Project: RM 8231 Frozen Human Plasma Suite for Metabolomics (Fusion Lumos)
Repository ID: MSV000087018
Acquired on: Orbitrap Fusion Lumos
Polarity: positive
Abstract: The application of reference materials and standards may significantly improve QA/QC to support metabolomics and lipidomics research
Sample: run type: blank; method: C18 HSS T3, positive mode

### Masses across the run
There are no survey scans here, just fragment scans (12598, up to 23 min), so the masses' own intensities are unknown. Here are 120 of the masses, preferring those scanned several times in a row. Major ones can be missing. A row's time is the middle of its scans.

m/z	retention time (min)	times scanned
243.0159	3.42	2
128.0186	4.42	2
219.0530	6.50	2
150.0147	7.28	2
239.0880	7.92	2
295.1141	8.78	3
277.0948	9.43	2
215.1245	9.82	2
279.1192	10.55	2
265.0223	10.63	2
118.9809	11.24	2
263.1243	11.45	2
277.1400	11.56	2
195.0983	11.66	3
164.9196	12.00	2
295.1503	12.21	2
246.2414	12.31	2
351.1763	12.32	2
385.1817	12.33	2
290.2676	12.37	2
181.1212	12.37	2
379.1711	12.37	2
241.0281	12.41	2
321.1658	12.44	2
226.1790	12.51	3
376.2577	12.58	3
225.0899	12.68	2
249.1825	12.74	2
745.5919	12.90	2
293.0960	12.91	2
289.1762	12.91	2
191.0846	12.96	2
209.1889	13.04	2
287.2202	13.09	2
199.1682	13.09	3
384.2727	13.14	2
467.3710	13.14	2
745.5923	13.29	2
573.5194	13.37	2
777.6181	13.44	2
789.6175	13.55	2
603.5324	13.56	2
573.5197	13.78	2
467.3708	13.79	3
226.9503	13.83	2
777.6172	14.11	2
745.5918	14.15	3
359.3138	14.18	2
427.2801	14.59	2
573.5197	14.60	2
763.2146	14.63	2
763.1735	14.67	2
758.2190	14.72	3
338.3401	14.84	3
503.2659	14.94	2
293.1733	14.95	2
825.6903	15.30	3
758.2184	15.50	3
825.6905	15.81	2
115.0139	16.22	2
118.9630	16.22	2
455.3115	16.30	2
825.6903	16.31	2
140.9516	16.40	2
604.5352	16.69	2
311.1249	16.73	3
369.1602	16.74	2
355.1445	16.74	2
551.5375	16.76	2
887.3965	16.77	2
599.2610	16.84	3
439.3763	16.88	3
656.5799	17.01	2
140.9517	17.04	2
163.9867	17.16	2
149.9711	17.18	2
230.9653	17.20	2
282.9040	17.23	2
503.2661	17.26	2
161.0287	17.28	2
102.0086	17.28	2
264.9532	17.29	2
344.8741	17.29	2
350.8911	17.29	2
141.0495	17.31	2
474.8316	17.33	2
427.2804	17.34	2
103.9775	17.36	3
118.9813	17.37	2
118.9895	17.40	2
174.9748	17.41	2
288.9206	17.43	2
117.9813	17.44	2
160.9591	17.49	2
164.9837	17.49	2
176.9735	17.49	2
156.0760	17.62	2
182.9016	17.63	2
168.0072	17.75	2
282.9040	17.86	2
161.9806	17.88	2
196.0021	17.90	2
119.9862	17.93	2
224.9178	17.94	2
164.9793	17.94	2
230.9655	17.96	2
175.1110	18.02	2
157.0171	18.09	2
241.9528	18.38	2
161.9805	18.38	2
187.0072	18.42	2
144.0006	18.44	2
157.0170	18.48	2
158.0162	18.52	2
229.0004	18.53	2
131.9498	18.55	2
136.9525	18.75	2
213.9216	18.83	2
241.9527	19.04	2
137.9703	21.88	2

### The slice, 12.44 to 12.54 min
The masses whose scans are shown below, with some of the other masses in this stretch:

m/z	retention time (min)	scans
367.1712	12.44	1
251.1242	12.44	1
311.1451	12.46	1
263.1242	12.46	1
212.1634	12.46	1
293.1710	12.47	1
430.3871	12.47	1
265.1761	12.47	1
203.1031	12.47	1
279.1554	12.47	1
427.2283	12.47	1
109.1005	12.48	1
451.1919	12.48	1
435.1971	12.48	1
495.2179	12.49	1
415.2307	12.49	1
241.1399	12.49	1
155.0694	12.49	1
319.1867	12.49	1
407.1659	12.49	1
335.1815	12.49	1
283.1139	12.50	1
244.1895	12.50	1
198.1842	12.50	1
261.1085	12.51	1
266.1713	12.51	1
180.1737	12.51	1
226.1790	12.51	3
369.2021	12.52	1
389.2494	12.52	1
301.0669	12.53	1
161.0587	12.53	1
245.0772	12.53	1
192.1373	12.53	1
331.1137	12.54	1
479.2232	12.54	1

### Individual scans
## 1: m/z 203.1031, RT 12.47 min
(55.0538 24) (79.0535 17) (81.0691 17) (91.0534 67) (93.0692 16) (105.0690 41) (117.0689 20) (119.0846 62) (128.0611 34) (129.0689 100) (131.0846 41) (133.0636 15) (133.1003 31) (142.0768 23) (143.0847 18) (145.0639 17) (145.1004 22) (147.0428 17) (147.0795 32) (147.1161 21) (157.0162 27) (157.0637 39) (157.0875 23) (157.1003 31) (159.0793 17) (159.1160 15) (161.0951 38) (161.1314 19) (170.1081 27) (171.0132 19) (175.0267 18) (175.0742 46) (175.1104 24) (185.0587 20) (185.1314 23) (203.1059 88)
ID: Low-mass fragments fit 147.1161 C11H15+, 133.1003 C10H13+, 131.0846 C10H11+, 129.0689 C10H9+, 119.0846 C9H11+, 105.0690 C8H9+, 93.0692 C7H9+, 91.0534 C7H7+, 81.0691 C6H9+, 79.0535 C6H7+, 55.0538 C4H7+. Possible markers: 91.0534 (benzyl or tropylium). Formula: undetermined. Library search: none.

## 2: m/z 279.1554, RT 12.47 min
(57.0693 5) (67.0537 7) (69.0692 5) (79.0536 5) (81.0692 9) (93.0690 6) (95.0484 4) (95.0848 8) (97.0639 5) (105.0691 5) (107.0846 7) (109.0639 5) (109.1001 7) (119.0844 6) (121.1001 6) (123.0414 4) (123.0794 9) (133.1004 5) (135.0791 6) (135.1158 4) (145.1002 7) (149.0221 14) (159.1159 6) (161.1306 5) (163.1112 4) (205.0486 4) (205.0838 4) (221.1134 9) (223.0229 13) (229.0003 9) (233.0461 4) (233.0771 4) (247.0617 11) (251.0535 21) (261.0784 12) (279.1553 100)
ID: Best ion formula, uncertain: C14H24NaO4+. This spectrum alone may not be enough to confirm it.
Peaks:
  279.1553 = precursor
  221.1134 = C11H18NaO3+
  163.1112 = C11H15O+
  161.1306 = C12H17+
  159.1159 = C12H15+
  145.1002 = C11H13+
  135.1158 = C10H15+
  135.0791 = C9H11O+
  133.1004 = C10H13+
  123.0794 = C8H11O+
  123.0414 = C5H8NaO2+
  121.1001 = C9H13+
  119.0844 = C9H11+
  109.1001 = C8H13+
  109.0639 = C7H9O+
  107.0846 = C8H11+
  105.0691 = C8H9+
  97.0639 = C6H9O+
  95.0848 = C7H11+
  95.0484 = C6H7O+
  93.0690 = C7H9+
  81.0692 = C6H9+
  79.0536 = C6H7+
  69.0692 = C5H9+
  67.0537 = C5H7+
  57.0693 = C4H9+

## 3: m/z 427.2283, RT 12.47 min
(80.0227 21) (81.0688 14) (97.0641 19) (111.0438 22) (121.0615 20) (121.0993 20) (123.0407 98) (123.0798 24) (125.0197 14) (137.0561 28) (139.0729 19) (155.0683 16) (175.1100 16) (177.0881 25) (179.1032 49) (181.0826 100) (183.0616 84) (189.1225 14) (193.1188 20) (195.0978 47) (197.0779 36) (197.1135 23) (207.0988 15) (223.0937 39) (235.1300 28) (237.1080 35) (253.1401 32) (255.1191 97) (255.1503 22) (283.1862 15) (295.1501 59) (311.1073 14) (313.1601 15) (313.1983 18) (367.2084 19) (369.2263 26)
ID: C20H36NaO8+; most likely C20H36O8 as [M+Na]+. No structure assigned.
Peaks:
  369.2263 = C20H33O6+
  367.2084 = C20H31O6+
  313.1983 = C17H29O5+
  313.1601 = C14H26NaO6+
  311.1073 = C13H20NaO7+
  295.1501 = C14H24NaO5+
  283.1862 = C14H28NaO4+
  255.1191 = C11H20NaO5+
  237.1080 = C11H18NaO4+
  223.0937 = C12H15O4+
  207.0988 = C12H15O3+
  197.1135 = C9H18NaO3+
  197.0779 = C8H14NaO4+
  195.0978 = C9H16NaO3+
  193.1188 = C10H18NaO2+
  189.1225 = C11H18NaO+
  183.0616 = C7H12NaO4+
  181.0826 = C8H14NaO3+
  179.1032 = C9H16NaO2+
  177.0881 = C9H14NaO2+
  175.1100 = C12H15O+
  155.0683 = C8H11O3+
  137.0561 = C6H10NaO2+
  125.0197 = C4H6NaO3+
  123.0798 = C8H11O+
  123.0407 = C5H8NaO2+
  121.0993 = C9H13+
  121.0615 = C6H10NaO+
  111.0438 = C6H7O2+
  97.0641 = C6H9O+
  81.0688 = C6H9+

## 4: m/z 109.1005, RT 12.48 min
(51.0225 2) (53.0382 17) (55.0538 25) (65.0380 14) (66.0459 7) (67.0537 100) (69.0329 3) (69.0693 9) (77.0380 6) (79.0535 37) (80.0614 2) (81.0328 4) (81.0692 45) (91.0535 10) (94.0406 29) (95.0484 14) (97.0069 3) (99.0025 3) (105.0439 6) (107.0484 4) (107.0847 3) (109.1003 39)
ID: Ion formula C8H13+; adduct and structure open.
Peaks:
  109.1003 = precursor
  81.0692 = C6H9+
  79.0535 = C6H7+
  69.0693 = C5H9+
  67.0537 = C5H7+
  65.0380 = C5H5+
  55.0538 = C4H7+
  53.0382 = C4H5+

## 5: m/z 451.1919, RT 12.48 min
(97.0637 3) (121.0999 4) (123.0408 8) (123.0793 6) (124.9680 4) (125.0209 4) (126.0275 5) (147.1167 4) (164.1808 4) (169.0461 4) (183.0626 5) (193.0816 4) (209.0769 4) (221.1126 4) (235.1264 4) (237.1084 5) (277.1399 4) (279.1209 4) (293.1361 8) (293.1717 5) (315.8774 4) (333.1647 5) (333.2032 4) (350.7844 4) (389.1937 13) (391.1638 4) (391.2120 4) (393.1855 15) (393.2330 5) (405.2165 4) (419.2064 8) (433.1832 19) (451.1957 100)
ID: Low-mass fragments fit 121.0999 C9H13+. Candidate ion formulas, none certain: C22H26F3N4O3+, score 0.16. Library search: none.

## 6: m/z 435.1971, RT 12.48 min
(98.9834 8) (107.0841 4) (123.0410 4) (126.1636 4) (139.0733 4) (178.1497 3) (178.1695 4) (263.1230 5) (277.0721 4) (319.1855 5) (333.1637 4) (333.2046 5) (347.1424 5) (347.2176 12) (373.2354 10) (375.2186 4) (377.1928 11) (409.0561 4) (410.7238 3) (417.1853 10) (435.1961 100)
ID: Best ion formula, uncertain: C21H32NaO8+.
Peaks:
  435.1961 = precursor
  417.1853 = C21H30NaO7+
  377.1928 = C21H29O6+
  347.1424 = C17H24NaO6+
  333.2046 = C20H29O4+
  333.1637 = C17H26NaO5+
  319.1855 = C17H28NaO4+
  263.1230 = C13H20NaO4+
  139.0733 = C8H11O2+
  123.0410 = C5H8NaO2+
  107.0841 = C8H11+

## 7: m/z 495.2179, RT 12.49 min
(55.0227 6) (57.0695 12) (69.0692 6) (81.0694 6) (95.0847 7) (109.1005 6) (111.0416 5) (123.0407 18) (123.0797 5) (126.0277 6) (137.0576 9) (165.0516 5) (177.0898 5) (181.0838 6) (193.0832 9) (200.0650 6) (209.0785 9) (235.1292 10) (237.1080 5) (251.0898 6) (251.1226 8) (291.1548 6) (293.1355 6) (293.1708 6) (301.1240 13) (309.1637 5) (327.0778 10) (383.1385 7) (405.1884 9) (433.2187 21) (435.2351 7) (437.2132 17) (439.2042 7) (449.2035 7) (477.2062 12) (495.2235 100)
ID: Precursor loses H2O to 477.2062. Low-mass fragments fit 123.0797 C8H11O+, 109.1005 C8H13+, 95.0847 C7H11+, 81.0694 C6H9+, 69.0692 C5H9+, 57.0695 C4H9+. Candidate ion formulas, none certain: C24H30F3N4O4+, score 0.16. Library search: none.

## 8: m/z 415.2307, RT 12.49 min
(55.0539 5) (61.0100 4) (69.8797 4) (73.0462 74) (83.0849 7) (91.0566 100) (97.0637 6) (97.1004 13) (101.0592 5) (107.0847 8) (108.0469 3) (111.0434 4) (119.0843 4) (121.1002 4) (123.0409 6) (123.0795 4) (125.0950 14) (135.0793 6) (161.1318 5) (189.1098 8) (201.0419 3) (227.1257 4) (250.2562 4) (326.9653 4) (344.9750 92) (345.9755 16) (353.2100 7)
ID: Low-mass fragments fit 107.0847 C8H11+, 97.1004 C7H13+, 83.0849 C6H11+, 55.0539 C4H7+. Formula: undetermined. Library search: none.

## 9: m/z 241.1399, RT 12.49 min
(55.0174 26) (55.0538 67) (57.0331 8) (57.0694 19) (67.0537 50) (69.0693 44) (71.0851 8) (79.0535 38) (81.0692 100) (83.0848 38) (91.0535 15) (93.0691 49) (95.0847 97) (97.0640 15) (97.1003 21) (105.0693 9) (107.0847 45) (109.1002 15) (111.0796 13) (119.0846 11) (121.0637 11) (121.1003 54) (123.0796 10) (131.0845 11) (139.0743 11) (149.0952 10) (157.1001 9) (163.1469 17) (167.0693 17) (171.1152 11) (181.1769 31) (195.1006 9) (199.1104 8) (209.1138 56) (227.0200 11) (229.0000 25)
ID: C11H22NaO4+; most likely C11H22O4 as [M+Na]+. No structure assigned.
Peaks:
  209.1138 = C10H18NaO3+
  149.0952 = C10H13O+
  139.0743 = C8H11O2+
  131.0845 = C10H11+
  123.0796 = C8H11O+
  121.1003 = C9H13+
  121.0637 = C8H9O+
  119.0846 = C9H11+
  111.0796 = C7H11O+
  109.1002 = C8H13+
  107.0847 = C8H11+
  105.0693 = C8H9+
  97.1003 = C7H13+
  97.0640 = C6H9O+
  95.0847 = C7H11+
  93.0691 = C7H9+
  91.0535 = C7H7+
  83.0848 = C6H11+
  81.0692 = C6H9+
  79.0535 = C6H7+
  71.0851 = C5H11+
  69.0693 = C5H9+
  67.0537 = C5H7+
  57.0694 = C4H9+
  57.0331 = C3H5O+
  55.0538 = C4H7+
  55.0174 = C3H3O+

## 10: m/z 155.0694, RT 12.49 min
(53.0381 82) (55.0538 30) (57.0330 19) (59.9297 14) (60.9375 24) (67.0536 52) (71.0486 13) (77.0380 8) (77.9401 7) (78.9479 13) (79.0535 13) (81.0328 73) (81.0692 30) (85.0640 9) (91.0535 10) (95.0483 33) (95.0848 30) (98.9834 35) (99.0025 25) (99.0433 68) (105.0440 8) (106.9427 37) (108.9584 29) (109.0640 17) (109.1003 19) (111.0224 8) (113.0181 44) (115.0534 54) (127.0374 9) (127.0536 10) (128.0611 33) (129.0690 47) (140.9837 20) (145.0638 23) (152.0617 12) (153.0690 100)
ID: Ion formula C8H11O3+; adduct and structure open. This scan alone may not settle the call.

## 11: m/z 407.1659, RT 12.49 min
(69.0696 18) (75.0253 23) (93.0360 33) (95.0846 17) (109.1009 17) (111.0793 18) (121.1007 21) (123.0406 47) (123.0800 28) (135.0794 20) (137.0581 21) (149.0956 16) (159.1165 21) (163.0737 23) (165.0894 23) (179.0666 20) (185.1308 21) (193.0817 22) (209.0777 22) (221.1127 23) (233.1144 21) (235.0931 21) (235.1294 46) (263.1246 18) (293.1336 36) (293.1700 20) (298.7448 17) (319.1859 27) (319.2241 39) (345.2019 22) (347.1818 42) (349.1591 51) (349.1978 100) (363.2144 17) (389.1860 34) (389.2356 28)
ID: Best ion formula, uncertain: C19H28NaO8+.
Peaks:
  349.1591 = C17H26NaO6+
  319.1859 = C17H28NaO4+
  293.1700 = C15H26NaO4+
  293.1336 = C14H22NaO5+
  235.1294 = C12H20NaO3+
  235.0931 = C11H16NaO4+
  233.1144 = C14H17O3+
  221.1127 = C11H18NaO3+
  209.0777 = C9H14NaO4+
  193.0817 = C9H14NaO3+
  185.1308 = C14H17+
  179.0666 = C8H12NaO3+
  165.0894 = C10H13O2+
  163.0737 = C10H11O2+
  159.1165 = C12H15+
  149.0956 = C10H13O+
  137.0581 = C8H9O2+
  135.0794 = C9H11O+
  123.0800 = C8H11O+
  123.0406 = C5H8NaO2+
  121.1007 = C9H13+
  111.0793 = C7H11O+
  109.1009 = C8H13+
  95.0846 = C7H11+
  69.0696 = C5H9+

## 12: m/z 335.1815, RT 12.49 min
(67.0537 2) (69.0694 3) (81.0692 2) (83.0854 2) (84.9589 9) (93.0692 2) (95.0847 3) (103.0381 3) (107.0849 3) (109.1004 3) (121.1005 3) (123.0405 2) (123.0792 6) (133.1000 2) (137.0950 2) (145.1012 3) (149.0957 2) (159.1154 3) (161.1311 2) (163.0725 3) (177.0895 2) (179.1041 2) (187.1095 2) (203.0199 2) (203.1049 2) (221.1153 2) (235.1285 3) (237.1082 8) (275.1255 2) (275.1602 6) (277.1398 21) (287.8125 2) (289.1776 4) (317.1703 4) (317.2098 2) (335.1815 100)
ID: Tentatively Arteether, CCOC1OC2OC3(C)CCC4C(C)CCC(C1C)C24OO3 (C17H28O5, [M+Na]+).
Candidates for C17H28O5 [M+Na]+, with the chance of each:
  Arteether, CCOC1OC2OC3(C)CCC4C(C)CCC(C1C)C24OO3, p=0.57
  something else, p=0.43
Peaks:
  335.1815 = precursor
  317.1703 = C17H26NaO4+
  275.1602 = C15H24NaO3+
  237.1082 = C11H18NaO4+
  235.1285 = C12H20NaO3+
  221.1153 = C13H17O3+
  177.0895 = C11H13O2+
  163.0725 = C8H12NaO2+
  161.1311 = C12H17+
  159.1154 = C12H15+
  149.0957 = C10H13O+
  137.0950 = C9H13O+
  133.1000 = C10H13+
  123.0792 = C8H11O+
  123.0405 = C5H8NaO2+
  121.1005 = C9H13+
  109.1004 = C8H13+
  107.0849 = C8H11+
  103.0381 = C4H7O3+
  95.0847 = C7H11+
  93.0692 = C7H9+
  83.0854 = C6H11+
  81.0692 = C6H9+
  69.0694 = C5H9+
  67.0537 = C5H7+

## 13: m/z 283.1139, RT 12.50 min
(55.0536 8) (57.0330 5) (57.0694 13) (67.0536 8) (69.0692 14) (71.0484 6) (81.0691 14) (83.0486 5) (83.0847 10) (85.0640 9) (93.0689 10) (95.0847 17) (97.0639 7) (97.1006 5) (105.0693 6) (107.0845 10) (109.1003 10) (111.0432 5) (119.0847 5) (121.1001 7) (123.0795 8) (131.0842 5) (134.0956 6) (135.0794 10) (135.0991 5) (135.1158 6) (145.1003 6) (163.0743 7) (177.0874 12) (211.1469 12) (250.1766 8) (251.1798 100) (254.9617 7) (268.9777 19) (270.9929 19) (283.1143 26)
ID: Best ion formula, uncertain: C12H20NaO6+. This spectrum alone may not be enough to confirm it.

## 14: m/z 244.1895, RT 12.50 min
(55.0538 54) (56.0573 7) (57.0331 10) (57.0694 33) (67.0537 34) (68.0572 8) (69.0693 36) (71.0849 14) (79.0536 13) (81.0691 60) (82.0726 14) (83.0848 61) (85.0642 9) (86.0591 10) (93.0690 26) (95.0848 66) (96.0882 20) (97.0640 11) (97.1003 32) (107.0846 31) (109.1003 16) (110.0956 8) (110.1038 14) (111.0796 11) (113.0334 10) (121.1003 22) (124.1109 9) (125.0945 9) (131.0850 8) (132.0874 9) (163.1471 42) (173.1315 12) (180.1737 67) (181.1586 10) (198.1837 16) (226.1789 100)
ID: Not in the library, but it fragments like Brassylic acid (O=C(O)CCCCCCCCCCCC(=O)O) offset by -0.9840 = +HN -O. Likely C13H25NO3, observed as [M+H]+. Suggests O replaced by NH (such as acid to amide). Treat the relationship as a lead only.
Peaks:
  226.1789 = C13H24NO2+
  198.1837 = C12H24NO+
  180.1737 = C12H22N+
  173.1315 = C13H17+
  163.1471 = C12H19+
  131.0850 = C10H11+
  125.0945 = C8H13O+
  124.1109 = C8H14N+
  121.1003 = C9H13+
  111.0796 = C7H11O+
  110.0956 = C7H12N+
  109.1003 = C8H13+
  107.0846 = C8H11+
  97.1003 = C7H13+
  97.0640 = C6H9O+
  95.0848 = C7H11+
  93.0690 = C7H9+
  85.0642 = C5H9O+
  83.0848 = C6H11+
  81.0691 = C6H9+
  79.0536 = C6H7+
  71.0849 = C5H11+
  69.0693 = C5H9+
  67.0537 = C5H7+
  57.0694 = C4H9+
  55.0538 = C4H7+

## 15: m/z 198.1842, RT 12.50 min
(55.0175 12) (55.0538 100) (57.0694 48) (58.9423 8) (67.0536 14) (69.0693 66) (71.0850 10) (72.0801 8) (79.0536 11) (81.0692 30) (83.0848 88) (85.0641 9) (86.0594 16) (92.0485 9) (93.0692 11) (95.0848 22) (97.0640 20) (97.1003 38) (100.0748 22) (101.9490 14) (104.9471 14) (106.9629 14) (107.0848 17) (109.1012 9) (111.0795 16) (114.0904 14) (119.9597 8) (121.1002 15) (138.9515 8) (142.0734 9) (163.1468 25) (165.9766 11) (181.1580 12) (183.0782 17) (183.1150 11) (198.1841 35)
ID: Ion formula C12H24NO+; adduct and structure open.
Peaks:
  198.1841 = precursor
  181.1580 = C12H21O+
  163.1468 = C12H19+
  121.1002 = C9H13+
  114.0904 = C6H12NO+
  111.0795 = C7H11O+
  109.1012 = C8H13+
  107.0848 = C8H11+
  100.0748 = C5H10NO+
  97.1003 = C7H13+
  97.0640 = C6H9O+
  95.0848 = C7H11+
  93.0692 = C7H9+
  86.0594 = C4H8NO+
  85.0641 = C5H9O+
  83.0848 = C6H11+
  81.0692 = C6H9+
  79.0536 = C6H7+
  72.0801 = C4H10N+
  71.0850 = C5H11+
  69.0693 = C5H9+
  67.0536 = C5H7+
  57.0694 = C4H9+
  55.0538 = C4H7+
  55.0175 = C3H3O+

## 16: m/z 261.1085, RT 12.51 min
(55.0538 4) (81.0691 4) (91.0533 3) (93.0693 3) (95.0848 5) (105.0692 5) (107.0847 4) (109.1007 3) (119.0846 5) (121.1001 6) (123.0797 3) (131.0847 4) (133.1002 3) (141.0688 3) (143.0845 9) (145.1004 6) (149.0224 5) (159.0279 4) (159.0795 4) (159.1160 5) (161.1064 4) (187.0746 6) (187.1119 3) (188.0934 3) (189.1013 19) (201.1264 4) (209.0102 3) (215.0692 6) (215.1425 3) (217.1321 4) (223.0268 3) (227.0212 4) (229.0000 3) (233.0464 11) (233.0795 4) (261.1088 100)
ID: C13H18NaO4+; most likely C13H18O4 as [M+Na]+. No structure assigned. This scan alone may not settle the call.
Peaks:
  261.1088 = precursor
  187.0746 = C12H11O2+
  159.1160 = C12H15+
  159.0795 = C11H11O+
  149.0224 = C8H5O3+
  145.1004 = C11H13+
  143.0845 = C11H11+
  141.0688 = C11H9+
  133.1002 = C10H13+
  131.0847 = C10H11+
  123.0797 = C8H11O+
  121.1001 = C9H13+
  119.0846 = C9H11+
  109.1007 = C8H13+
  107.0847 = C8H11+
  105.0692 = C8H9+
  95.0848 = C7H11+
  93.0693 = C7H9+
  91.0533 = C7H7+
  81.0691 = C6H9+
  55.0538 = C4H7+

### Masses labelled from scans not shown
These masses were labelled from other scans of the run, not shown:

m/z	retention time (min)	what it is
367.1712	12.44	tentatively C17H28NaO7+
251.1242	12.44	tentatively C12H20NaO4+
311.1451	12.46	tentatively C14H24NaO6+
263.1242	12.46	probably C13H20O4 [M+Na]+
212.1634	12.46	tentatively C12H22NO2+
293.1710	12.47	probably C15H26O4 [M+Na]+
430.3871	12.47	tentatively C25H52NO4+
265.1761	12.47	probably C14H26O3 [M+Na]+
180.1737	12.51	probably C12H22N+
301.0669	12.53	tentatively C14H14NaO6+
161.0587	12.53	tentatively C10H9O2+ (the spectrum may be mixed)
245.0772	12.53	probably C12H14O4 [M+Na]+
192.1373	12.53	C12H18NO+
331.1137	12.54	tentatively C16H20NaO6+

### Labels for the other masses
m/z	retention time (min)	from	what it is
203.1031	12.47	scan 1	unassigned
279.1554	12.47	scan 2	tentatively C14H24NaO4+
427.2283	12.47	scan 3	probably C20H36O8 [M+Na]+
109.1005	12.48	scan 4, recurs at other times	C8H13+ (perhaps background, or a peak's tail)
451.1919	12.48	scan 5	unassigned
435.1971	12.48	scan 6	tentatively C21H32NaO8+
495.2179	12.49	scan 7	unassigned
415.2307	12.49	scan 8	unassigned
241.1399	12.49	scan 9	probably C11H22O4 [M+Na]+
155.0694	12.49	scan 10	probably C8H11O3+
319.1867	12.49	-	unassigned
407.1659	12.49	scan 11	tentatively C19H28NaO8+
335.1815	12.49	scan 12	tentatively Arteether, C17H28O5 [M+Na]+
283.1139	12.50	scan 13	tentatively C12H20NaO6+
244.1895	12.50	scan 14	probably C13H25NO3 [M+H]+
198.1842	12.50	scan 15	C12H24NO+
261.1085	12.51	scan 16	probably C13H18O4 [M+Na]+
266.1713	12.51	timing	probably [M+Na]+ of the molecule that gives 244.1895 (C13H25NO3)
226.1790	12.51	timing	probably [M+H-H2O]+ of the molecule that gives 244.1895 (C13H25NO3)
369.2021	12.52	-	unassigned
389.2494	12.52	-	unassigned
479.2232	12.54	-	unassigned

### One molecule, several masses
- At 12.50 min, 3 masses probably come from one molecule, C13H25NO3: 244.1895 [M+H]+, 266.1713 [M+Na]+ and 226.1790 [M+H-H2O]+.